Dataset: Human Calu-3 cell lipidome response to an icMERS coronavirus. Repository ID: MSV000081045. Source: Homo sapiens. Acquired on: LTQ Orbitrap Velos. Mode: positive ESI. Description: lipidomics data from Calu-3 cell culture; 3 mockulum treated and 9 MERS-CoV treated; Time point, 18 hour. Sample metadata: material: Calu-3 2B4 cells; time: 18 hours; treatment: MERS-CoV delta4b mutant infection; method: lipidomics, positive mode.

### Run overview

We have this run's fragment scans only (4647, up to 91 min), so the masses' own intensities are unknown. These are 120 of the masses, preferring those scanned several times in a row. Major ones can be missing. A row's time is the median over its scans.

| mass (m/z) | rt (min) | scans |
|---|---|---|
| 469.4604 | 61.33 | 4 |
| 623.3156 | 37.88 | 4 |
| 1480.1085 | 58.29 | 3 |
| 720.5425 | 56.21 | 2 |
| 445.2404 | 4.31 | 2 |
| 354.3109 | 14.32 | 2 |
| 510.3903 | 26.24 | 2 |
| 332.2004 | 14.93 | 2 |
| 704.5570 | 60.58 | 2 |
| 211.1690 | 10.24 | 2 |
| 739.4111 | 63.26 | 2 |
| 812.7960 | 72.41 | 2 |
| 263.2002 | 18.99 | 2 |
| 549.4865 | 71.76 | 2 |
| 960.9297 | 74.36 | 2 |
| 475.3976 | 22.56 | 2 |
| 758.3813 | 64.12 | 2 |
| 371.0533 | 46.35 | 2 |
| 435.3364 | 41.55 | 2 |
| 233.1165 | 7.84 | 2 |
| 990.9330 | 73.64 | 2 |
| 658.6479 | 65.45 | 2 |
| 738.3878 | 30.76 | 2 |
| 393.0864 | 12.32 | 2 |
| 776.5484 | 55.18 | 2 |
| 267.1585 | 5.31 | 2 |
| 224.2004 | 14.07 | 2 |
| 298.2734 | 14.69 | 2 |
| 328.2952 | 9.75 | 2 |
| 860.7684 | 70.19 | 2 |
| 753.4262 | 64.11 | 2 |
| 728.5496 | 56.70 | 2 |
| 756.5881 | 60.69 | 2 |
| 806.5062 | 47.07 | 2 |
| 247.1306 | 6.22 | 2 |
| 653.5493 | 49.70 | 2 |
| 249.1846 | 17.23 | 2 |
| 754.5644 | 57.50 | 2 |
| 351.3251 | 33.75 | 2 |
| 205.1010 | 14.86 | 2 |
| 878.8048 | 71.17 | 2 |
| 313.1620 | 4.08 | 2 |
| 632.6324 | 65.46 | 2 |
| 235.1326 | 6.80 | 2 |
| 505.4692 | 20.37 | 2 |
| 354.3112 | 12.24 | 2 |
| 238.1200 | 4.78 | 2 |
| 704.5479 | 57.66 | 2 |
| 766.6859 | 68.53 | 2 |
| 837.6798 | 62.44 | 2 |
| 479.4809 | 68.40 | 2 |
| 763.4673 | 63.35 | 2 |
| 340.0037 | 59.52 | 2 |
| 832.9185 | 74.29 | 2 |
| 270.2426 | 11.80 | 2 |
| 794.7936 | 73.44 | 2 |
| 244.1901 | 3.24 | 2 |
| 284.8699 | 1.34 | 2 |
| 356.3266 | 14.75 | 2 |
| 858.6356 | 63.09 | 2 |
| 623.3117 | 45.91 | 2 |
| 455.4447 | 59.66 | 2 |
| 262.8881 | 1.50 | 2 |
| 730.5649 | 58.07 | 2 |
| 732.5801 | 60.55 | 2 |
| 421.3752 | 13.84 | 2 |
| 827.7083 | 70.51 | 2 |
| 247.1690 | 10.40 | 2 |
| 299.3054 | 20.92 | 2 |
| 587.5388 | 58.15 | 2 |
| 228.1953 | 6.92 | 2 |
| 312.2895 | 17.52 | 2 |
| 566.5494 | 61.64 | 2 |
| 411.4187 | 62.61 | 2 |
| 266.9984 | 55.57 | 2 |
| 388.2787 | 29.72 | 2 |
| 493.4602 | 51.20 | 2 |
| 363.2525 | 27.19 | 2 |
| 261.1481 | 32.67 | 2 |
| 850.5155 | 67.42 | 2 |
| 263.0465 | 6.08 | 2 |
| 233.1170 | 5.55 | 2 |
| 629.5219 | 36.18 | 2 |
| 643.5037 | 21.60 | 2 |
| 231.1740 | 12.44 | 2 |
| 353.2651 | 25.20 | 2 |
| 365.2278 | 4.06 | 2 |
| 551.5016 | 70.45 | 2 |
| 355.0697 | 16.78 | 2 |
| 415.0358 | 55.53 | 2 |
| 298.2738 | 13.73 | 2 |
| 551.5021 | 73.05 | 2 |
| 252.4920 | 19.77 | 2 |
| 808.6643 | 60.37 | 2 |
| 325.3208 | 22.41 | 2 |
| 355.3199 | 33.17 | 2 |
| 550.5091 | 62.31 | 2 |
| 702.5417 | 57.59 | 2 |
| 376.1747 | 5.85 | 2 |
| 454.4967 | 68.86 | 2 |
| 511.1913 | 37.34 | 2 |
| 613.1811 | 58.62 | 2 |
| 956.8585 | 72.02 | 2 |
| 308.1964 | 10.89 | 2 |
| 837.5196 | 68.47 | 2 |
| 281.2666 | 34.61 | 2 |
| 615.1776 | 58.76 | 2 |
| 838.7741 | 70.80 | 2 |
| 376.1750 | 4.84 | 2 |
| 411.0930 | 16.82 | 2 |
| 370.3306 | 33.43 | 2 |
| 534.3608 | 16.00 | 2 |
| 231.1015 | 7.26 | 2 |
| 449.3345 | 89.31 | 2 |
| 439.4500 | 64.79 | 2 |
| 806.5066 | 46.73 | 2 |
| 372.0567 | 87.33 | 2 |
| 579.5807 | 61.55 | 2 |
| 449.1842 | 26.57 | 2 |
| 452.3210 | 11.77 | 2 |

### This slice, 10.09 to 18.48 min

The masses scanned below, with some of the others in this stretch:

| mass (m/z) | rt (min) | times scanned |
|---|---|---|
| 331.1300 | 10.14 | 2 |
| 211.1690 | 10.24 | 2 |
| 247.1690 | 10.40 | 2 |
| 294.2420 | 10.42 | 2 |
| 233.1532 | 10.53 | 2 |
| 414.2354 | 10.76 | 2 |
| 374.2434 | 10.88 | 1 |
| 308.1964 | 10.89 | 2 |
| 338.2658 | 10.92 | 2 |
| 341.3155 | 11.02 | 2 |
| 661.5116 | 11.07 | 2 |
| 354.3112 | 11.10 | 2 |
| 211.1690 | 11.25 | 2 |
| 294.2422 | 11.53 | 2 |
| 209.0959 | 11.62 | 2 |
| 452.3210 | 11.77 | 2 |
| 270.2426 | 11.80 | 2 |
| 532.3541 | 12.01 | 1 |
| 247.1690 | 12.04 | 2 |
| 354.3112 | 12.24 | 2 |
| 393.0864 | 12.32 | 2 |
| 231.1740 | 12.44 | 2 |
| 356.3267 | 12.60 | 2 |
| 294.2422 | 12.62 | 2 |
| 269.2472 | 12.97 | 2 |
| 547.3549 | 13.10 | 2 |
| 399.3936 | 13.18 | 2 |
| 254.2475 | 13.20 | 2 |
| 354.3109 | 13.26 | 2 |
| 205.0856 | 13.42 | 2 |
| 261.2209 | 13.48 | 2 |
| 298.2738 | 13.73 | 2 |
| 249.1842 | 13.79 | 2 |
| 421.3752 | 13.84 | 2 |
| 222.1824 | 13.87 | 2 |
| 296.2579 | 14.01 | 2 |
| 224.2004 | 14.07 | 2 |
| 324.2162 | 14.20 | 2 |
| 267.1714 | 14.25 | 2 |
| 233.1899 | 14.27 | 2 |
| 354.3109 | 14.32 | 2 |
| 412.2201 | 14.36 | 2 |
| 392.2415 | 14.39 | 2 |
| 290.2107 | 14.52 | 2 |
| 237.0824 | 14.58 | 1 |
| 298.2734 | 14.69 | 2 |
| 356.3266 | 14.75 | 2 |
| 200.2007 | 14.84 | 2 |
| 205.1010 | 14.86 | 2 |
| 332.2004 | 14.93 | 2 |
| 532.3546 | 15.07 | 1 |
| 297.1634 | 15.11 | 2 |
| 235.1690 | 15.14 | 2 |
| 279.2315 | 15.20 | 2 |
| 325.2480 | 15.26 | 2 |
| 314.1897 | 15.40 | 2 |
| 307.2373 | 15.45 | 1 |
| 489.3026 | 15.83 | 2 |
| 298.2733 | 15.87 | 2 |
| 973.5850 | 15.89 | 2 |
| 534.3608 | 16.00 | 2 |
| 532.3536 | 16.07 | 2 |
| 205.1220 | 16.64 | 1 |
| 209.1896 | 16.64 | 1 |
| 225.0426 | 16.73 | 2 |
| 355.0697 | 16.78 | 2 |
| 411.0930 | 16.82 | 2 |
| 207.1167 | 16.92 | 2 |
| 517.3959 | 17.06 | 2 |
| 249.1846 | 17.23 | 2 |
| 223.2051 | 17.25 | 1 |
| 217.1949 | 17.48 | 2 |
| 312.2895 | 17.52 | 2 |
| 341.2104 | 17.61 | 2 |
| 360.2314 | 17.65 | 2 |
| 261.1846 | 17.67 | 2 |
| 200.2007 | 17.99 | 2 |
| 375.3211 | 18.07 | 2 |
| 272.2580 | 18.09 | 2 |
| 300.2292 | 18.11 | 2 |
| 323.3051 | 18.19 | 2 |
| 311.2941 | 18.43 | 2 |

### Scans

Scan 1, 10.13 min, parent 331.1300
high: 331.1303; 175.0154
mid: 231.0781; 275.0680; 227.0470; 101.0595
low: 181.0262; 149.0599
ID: Tentative composition C15H24O6P+. Confidence 0.50.
Structure candidates for C15H23O6P [M+H]+, most likely first: CCCCOP(=O)(OCC1(CO)COC1)Oc1ccccc1 (in silico) 0.15; none of these 0.85
Peaks: 101.0595 C5H9O2+; 175.0154 C6H8O4P+; 227.0470 C10H12O4P+; 231.0781 C10H16O4P+; 275.0680 C11H16O6P+ (loss of C4H8); 331.1303 C15H24O6P+ (precursor)

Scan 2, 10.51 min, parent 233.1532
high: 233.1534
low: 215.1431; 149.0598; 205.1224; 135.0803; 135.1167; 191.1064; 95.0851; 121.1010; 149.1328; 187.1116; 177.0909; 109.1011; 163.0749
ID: The ion is C15H21O2+. Confidence 1.00.
Peaks: 95.0851 C7H11+; 109.1011 C8H13+; 121.1010 C9H13+; 135.0803 C9H11O+ (loss of C6H10O); 135.1167 C10H15+ (loss of C5H6O2); 149.0598 C9H9O2+ (loss of C6H12); 149.1328 C11H17+ (loss of C4H4O2); 163.0749 C10H11O2+ (loss of C5H10); 177.0909 C11H13O2+ (loss of C4H8); 187.1116 C13H15O+ (loss of C2H6O); 191.1064 C12H15O2+ (loss of C3H6); 205.1224 C13H17O2+ (loss of C2H4); 215.1431 C15H19O+ (loss of H2O); 233.1534 C15H21O2+ (precursor)

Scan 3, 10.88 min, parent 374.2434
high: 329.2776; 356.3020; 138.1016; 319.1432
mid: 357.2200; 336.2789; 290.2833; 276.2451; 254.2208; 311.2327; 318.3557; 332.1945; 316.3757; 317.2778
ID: Tentative composition C21H32N3O3+. Another ion of the same compound would help confirm this.

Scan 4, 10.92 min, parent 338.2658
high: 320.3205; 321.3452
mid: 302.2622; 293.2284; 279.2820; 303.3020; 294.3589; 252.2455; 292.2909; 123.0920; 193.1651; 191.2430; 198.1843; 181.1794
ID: Tentative composition C18H37NNaO3+. Another ion of the same compound would help confirm this. Some main peaks are unassigned, so the spectrum may be mixed.

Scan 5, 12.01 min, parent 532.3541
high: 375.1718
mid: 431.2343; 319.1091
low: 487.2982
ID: C31H51NO4P+ fits the precursor's mass; [M+H]+ of C31H50NO4P. Structure not assigned.
Peaks: 319.1091 C17H20O4P+; 375.1718 C21H28O4P+; 431.2343 C25H36O4P+

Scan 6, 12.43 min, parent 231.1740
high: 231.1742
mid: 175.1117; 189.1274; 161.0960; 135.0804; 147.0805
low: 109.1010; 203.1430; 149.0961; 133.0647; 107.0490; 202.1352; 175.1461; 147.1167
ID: The ion is C16H23O+. Confidence 0.99.
Peaks: 107.0490 C7H7O+; 109.1010 C8H13+; 133.0647 C9H9O+ (loss of C7H14); 135.0804 C9H11O+ (loss of C7H12); 147.0805 C10H11O+ (loss of C6H12); 149.0961 C10H13O+ (loss of C6H10); 161.0960 C11H13O+ (loss of C5H10); 175.1117 C12H15O+ (loss of C4H8); 189.1274 C13H17O+ (loss of C3H6); 203.1430 C14H19O+ (loss of C2H4); 231.1742 C16H23O+ (precursor)

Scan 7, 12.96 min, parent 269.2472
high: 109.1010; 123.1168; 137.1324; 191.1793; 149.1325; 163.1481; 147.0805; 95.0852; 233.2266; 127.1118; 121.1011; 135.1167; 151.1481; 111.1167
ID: The ion is C17H33O2+. Confidence 1.00.
Peaks: 95.0852 C7H11+; 109.1010 C8H13+; 111.1167 C8H15+; 121.1011 C9H13+; 123.1168 C9H15+; 127.1118 C8H15O+; 135.1167 C10H15+; 137.1324 C10H17+; 151.1481 C11H19+; 191.1793 C14H23+; 233.2266 C17H29+ (loss of 2 H2O)

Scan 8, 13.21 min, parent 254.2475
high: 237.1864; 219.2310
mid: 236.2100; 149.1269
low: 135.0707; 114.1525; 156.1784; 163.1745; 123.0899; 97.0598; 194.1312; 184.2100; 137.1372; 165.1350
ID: The ion is C16H32NO+. This scan alone may not settle the call. Some main peaks are unassigned, so the spectrum may be mixed.

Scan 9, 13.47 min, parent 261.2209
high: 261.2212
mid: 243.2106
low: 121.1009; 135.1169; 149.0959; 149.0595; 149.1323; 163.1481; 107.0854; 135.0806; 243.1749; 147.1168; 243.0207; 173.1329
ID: The ion is C18H29O+. Confidence 1.00.
Peaks: 107.0854 C8H11+; 121.1009 C9H13+; 135.0806 C9H11O+; 135.1169 C10H15+; 147.1168 C11H15+; 149.0959 C10H13O+; 149.1323 C11H17+; 163.1481 C12H19+ (loss of C6H10O); 173.1329 C13H17+ (loss of C5H12O); 243.2106 C18H27+ (loss of H2O); 261.2212 C18H29O+ (precursor)

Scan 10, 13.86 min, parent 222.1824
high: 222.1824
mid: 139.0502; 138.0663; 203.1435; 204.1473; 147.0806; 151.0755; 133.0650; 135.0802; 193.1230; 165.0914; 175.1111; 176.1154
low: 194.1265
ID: The ion is C12H25NNaO+. Another ion of the same compound would help confirm this.

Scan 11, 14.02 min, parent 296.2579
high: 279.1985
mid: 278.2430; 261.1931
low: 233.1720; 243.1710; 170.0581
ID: The ion is C18H34NO2+. This scan alone may not settle the call. Some main peaks are unassigned, so the spectrum may be mixed.

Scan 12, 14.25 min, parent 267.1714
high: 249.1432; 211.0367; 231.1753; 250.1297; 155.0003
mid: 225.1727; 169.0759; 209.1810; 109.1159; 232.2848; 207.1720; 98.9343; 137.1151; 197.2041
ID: The ion is C12H28O4P+. This scan alone may not settle the call. Some main peaks are unassigned, so the spectrum may be mixed.

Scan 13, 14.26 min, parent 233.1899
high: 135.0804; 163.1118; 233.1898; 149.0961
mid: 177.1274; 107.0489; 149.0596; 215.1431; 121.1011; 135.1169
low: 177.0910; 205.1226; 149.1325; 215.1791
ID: The ion is C16H25O+. Confidence 1.00.
Peaks: 107.0489 C7H7O+; 121.1011 C9H13+; 135.0804 C9H11O+ (loss of C7H14); 135.1169 C10H15+ (loss of C6H10O); 149.0961 C10H13O+ (loss of C6H12); 163.1118 C11H15O+ (loss of C5H10); 177.1274 C12H17O+ (loss of C4H8); 233.1898 C16H25O+ (precursor)

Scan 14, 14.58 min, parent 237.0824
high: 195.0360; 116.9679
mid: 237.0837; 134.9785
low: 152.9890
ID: Likely inorganic or metal-containing ion. Confidence 0.93.

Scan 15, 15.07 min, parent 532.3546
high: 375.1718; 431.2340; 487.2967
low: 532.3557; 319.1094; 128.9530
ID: Losses from the precursor: C2H7N to 487.2967. Candidate ion formulas, none certain: C31H51NO4P+ 0.86. Top candidate: [M+H]+ of C31H50NO4P. Assuming C31H51NO4P+: fragments: 487.2967 C29H44O4P+, 431.2340 C25H36O4P+, 375.1718 C21H28O4P+.

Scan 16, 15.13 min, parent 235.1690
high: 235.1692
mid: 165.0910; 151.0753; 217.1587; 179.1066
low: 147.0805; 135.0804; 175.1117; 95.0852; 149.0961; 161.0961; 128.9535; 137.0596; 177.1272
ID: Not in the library, but it fragments like Cashmeran (CC1C(C)(C)C2=C(C(=O)CCC2)C1(C)C) offset by +27.9949 = +CO. That gives C15H22O2 ([M+H]+). The scaffold is a hypothesis.
Peaks: 95.0852 C7H11+; 135.0804 C9H11O+; 137.0596 C8H9O2+ (loss of C7H14); 147.0805 C10H11O+ (loss of C5H12O); 149.0961 C10H13O+ (loss of C5H10O); 151.0753 C9H11O2+ (loss of C6H12); 161.0961 C11H13O+ (loss of C4H10O); 165.0910 C10H13O2+ (loss of C5H10); 175.1117 C12H15O+ (loss of C3H8O); 177.1272 C12H17O+ (loss of C3H6O); 179.1066 C11H15O2+ (loss of C4H8); 217.1587 C15H21O+ (loss of H2O); 235.1692 C15H23O2+ (precursor)

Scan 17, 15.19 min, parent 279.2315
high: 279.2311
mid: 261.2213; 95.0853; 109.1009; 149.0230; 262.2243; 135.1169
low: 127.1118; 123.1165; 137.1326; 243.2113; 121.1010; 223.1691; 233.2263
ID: The ion is C18H31O2+. Confidence 1.00. Class: Fatty Acyls.
Peaks: 95.0853 C7H11+; 109.1009 C8H13+; 121.1010 C9H13+; 123.1165 C9H15+; 127.1118 C8H15O+; 135.1169 C10H15+; 137.1326 C10H17+; 223.1691 C14H23O2+ (loss of C4H8); 233.2263 C17H29+ (loss of CH2O2); 243.2113 C18H27+ (loss of 2 H2O); 261.2213 C18H29O+ (loss of H2O); 279.2311 C18H31O2+ (precursor)

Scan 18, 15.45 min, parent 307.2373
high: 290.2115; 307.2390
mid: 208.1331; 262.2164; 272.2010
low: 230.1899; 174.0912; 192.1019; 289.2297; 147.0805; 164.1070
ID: The ion is C18H31N2O2+. Confidence 0.97.
Peaks: 208.1331 C12H18NO2+ (loss of C6H13N); 262.2164 C17H28NO+ (loss of CH3NO); 272.2010 C18H26NO+ (loss of H2O + NH3); 290.2115 C18H28NO2+ (loss of NH3); 307.2390 C18H31N2O2+ (precursor)

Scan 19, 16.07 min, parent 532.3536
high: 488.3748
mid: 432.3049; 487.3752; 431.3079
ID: Candidate ion formulas, none certain: C31H51NO4P+ 0.09.

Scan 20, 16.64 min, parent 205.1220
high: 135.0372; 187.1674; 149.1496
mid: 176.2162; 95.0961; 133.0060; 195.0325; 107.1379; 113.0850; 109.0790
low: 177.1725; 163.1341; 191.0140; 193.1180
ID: The ion is C13H17O2+. This scan alone may not settle the call. Some main peaks are unassigned, so the spectrum may be mixed.

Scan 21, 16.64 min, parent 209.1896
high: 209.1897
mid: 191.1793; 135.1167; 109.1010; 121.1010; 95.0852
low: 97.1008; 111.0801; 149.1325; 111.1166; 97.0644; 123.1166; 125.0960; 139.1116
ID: Likely formula C14H24O ([M+H]+, ion C14H25O+). Confidence 0.80.
Peaks: 95.0852 C7H11+; 97.0644 C6H9O+; 97.1008 C7H13+; 109.1010 C8H13+; 111.0801 C7H11O+ (loss of C7H14); 111.1166 C8H15+ (loss of C6H10O); 121.1010 C9H13+ (loss of C5H12O); 123.1166 C9H15+ (loss of C5H10O); 125.0960 C8H13O+ (loss of C6H12); 135.1167 C10H15+ (loss of C4H10O); 139.1116 C9H15O+ (loss of C5H10); 149.1325 C11H17+ (loss of C3H8O); 191.1793 C14H23+ (loss of H2O); 209.1897 C14H25O+ (precursor)

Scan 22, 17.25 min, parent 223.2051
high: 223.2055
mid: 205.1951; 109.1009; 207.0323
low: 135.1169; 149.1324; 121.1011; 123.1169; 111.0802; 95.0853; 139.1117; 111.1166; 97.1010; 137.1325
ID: Likely formula C15H26O ([M+H]+, ion C15H27O+). Confidence 0.81.
Peaks: 95.0853 C7H11+; 97.1010 C7H13+; 109.1009 C8H13+; 111.0802 C7H11O+; 111.1166 C8H15+; 121.1011 C9H13+; 123.1169 C9H15+; 135.1169 C10H15+ (loss of C5H12O); 137.1325 C10H17+ (loss of C5H10O); 139.1117 C9H15O+ (loss of C6H12); 149.1324 C11H17+ (loss of C4H10O); 205.1951 C15H25+ (loss of H2O); 223.2055 C15H27O+ (precursor)

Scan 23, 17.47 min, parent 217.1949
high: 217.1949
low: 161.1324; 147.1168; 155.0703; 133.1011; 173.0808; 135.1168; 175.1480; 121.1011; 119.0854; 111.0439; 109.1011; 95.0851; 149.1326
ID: The ion is C16H25+. Confidence 1.00.
Peaks: 95.0851 C7H11+; 109.1011 C8H13+; 119.0854 C9H11+ (loss of C7H14); 121.1011 C9H13+ (loss of C7H12); 133.1011 C10H13+ (loss of C6H12); 135.1168 C10H15+ (loss of C6H10); 147.1168 C11H15+ (loss of C5H10); 149.1326 C11H17+ (loss of C5H8); 161.1324 C12H17+ (loss of C4H8); 175.1480 C13H19+ (loss of C3H6); 217.1949 C16H25+ (precursor)

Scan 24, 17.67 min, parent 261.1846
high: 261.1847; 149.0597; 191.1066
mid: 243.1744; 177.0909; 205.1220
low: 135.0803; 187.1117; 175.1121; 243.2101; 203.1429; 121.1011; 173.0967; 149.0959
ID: Likely formula C17H24O2 ([M+H]+, ion C17H25O2+). Confidence 0.84.
Peaks: 121.1011 C9H13+; 135.0803 C9H11O+; 149.0597 C9H9O2+; 149.0959 C10H13O+; 173.0967 C12H13O+ (loss of C5H12O); 175.1121 C12H15O+ (loss of C5H10O); 177.0909 C11H13O2+ (loss of C6H12); 187.1117 C13H15O+ (loss of C4H10O); 191.1066 C12H15O2+ (loss of C5H10); 203.1429 C14H19O+ (loss of C3H6O); 205.1220 C13H17O2+ (loss of C4H8); 243.1744 C17H23O+ (loss of H2O); 261.1847 C17H25O2+ (precursor)

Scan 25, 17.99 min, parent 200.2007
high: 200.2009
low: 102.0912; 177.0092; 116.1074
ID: Likely formula C12H25NO ([M+H]+, ion C12H26NO+). Confidence 0.92.
Structure candidates for C12H25NO [M+H]+, most likely first: Dodecanamide, CCCCCCCCCCCC(N)=O 0.40; N,N-Dimethyldecanamide, CCCCCCCCCC(=O)N(C)C 0.09; none of these 0.51
Peaks: 102.0912 C5H12NO+ (loss of C7H14); 116.1074 C6H14NO+ (loss of C6H12); 200.2009 C12H26NO+ (precursor)

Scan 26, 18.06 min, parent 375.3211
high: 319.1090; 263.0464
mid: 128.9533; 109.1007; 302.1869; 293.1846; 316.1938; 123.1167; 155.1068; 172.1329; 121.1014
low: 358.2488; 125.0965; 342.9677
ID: Low-mass fragments fit 172.1329 C9H18NO2+, 155.1068 C9H15O2+, 123.1167 C9H15+, 121.1014 C9H13+, 109.1007 C8H13+.

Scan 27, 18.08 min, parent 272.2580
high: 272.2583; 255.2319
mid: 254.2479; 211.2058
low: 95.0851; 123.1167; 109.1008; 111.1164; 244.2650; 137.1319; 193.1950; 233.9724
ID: Tentative: Myristoyl Ethanolamide (C16H33NO2, [M+H]+), CCCCCCCCCCCCCC(=O)NCCO, or a close isomer. In shorthand, NAE 14:0. The spectrum does not place double bonds or branches.
Peaks: 95.0851 C7H11+; 109.1008 C8H13+; 111.1164 C8H15+; 123.1167 C9H15+; 211.2058 C14H27O+ (loss of C2H7NO); 254.2479 C16H32NO+ (loss of H2O); 255.2319 C16H31O2+ (loss of NH3); 272.2583 C16H34NO2+ (precursor)

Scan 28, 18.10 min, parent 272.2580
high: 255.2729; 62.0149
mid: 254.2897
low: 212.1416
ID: Tentative composition C16H34NO2+. Some main peaks are unassigned, so the spectrum may be mixed.

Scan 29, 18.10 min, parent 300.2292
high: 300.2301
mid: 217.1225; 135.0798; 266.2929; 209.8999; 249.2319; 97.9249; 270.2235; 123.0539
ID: The ion is C18H31NNaO+. Another ion of the same compound would help confirm this.

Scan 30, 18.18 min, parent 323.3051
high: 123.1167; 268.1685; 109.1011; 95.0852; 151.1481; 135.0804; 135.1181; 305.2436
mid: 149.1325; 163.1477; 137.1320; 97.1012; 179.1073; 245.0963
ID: Likely formula C20H38N2O ([M+H]+, ion C20H39N2O+). This scan alone may not settle the call. Confidence 0.70.
Peaks: 95.0852 C7H11+; 97.1012 C7H13+; 109.1011 C8H13+; 123.1167 C9H15+; 135.0804 C9H11O+; 137.1320 C10H17+; 149.1325 C11H17+; 151.1481 C11H19+; 163.1477 C12H19+

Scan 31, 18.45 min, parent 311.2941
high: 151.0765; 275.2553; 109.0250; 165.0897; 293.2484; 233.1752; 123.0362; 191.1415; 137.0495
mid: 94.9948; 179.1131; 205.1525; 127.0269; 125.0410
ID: Tentative composition C20H39O2+. Some main peaks are unassigned, so the spectrum may be mixed.

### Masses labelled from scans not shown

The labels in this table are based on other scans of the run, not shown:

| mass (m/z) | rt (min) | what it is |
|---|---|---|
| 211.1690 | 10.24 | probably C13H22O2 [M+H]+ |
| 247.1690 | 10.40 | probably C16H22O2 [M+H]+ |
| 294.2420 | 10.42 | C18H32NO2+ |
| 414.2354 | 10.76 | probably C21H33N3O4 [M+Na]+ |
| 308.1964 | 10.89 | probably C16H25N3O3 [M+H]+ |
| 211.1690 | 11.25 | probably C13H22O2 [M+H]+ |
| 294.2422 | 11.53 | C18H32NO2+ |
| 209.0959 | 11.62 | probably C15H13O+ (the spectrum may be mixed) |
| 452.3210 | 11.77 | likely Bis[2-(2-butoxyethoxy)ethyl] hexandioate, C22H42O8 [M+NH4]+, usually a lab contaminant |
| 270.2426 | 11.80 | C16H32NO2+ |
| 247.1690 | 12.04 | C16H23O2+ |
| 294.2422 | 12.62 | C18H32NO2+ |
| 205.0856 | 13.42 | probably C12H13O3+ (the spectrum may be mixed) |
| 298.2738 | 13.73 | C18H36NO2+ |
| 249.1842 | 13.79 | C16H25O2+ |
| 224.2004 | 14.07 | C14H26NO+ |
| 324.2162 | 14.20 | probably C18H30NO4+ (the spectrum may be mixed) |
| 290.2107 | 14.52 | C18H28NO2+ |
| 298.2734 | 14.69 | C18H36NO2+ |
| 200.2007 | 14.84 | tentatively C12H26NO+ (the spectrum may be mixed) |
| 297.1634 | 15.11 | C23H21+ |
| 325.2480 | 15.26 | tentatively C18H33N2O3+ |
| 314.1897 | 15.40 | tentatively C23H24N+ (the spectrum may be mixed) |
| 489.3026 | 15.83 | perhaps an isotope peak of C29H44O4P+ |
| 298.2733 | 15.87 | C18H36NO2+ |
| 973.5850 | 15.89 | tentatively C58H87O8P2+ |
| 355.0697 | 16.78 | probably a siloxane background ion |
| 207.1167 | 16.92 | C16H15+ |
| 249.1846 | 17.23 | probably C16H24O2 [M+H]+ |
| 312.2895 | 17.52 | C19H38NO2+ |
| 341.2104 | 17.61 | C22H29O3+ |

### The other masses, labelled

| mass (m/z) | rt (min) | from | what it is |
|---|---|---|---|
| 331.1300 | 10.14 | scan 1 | tentatively C15H24O6P+ |
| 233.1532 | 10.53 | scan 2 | C15H21O2+ |
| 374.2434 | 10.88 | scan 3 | tentatively C21H32N3O3+ |
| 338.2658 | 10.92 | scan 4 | tentatively C18H37NNaO3+ (the spectrum may be mixed) |
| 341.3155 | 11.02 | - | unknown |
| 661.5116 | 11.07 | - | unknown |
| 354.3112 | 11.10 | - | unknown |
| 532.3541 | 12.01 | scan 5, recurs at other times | probably C31H50NO4P [M+H]+ (perhaps background, or a peak's tail) |
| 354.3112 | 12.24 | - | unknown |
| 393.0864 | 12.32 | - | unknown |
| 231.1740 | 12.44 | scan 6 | C16H23O+ |
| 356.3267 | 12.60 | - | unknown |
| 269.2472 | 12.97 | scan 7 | C17H33O2+ |
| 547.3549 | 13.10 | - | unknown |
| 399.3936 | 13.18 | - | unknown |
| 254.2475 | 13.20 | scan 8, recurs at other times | probably C16H32NO+ (the spectrum may be mixed) (perhaps background, or a peak's tail) |
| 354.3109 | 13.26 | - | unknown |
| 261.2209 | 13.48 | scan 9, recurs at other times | C18H29O+ (perhaps background, or a peak's tail) |
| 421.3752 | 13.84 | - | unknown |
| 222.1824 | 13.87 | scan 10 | probably C12H25NNaO+ |
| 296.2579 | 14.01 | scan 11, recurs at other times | probably C18H34NO2+ (the spectrum may be mixed) (perhaps background, or a peak's tail) |
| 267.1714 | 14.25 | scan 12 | probably C12H28O4P+ (the spectrum may be mixed) |
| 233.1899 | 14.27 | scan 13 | C16H25O+ |
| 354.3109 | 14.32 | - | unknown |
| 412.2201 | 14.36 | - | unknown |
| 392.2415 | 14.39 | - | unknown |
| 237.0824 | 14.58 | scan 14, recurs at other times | probably an inorganic or metal-containing ion (perhaps background, or a peak's tail) |
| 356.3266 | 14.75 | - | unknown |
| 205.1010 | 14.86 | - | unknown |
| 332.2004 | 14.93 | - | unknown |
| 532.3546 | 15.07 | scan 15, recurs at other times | unknown (perhaps background, or a peak's tail) |
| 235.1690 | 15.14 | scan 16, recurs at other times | probably C15H22O2 [M+H]+ (perhaps background, or a peak's tail) |
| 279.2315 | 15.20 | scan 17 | C18H31O2+ |
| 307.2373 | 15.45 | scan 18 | C18H31N2O2+ |
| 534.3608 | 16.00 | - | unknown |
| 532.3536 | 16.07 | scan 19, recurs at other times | unknown (perhaps background, or a peak's tail) |
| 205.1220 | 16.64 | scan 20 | probably C13H17O2+ (the spectrum may be mixed) |
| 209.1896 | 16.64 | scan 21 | probably C14H24O [M+H]+ |
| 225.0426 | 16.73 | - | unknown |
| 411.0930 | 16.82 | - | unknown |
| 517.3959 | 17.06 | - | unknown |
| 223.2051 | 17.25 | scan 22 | probably C15H26O [M+H]+ |
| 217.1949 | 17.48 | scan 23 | C16H25+ |
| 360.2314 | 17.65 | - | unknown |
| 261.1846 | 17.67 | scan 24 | probably C17H24O2 [M+H]+ |
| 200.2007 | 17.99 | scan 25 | probably C12H25NO [M+H]+ |
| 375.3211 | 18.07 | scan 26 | unknown |
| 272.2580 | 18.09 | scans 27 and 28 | tentatively Myristoyl Ethanolamide or an isomer, C16H33NO2 [M+H]+ |
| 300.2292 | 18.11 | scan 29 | probably C18H31NNaO+ |
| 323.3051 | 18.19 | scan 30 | probably C20H38N2O [M+H]+ |
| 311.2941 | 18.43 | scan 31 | tentatively C20H39O2+ (the spectrum may be mixed) |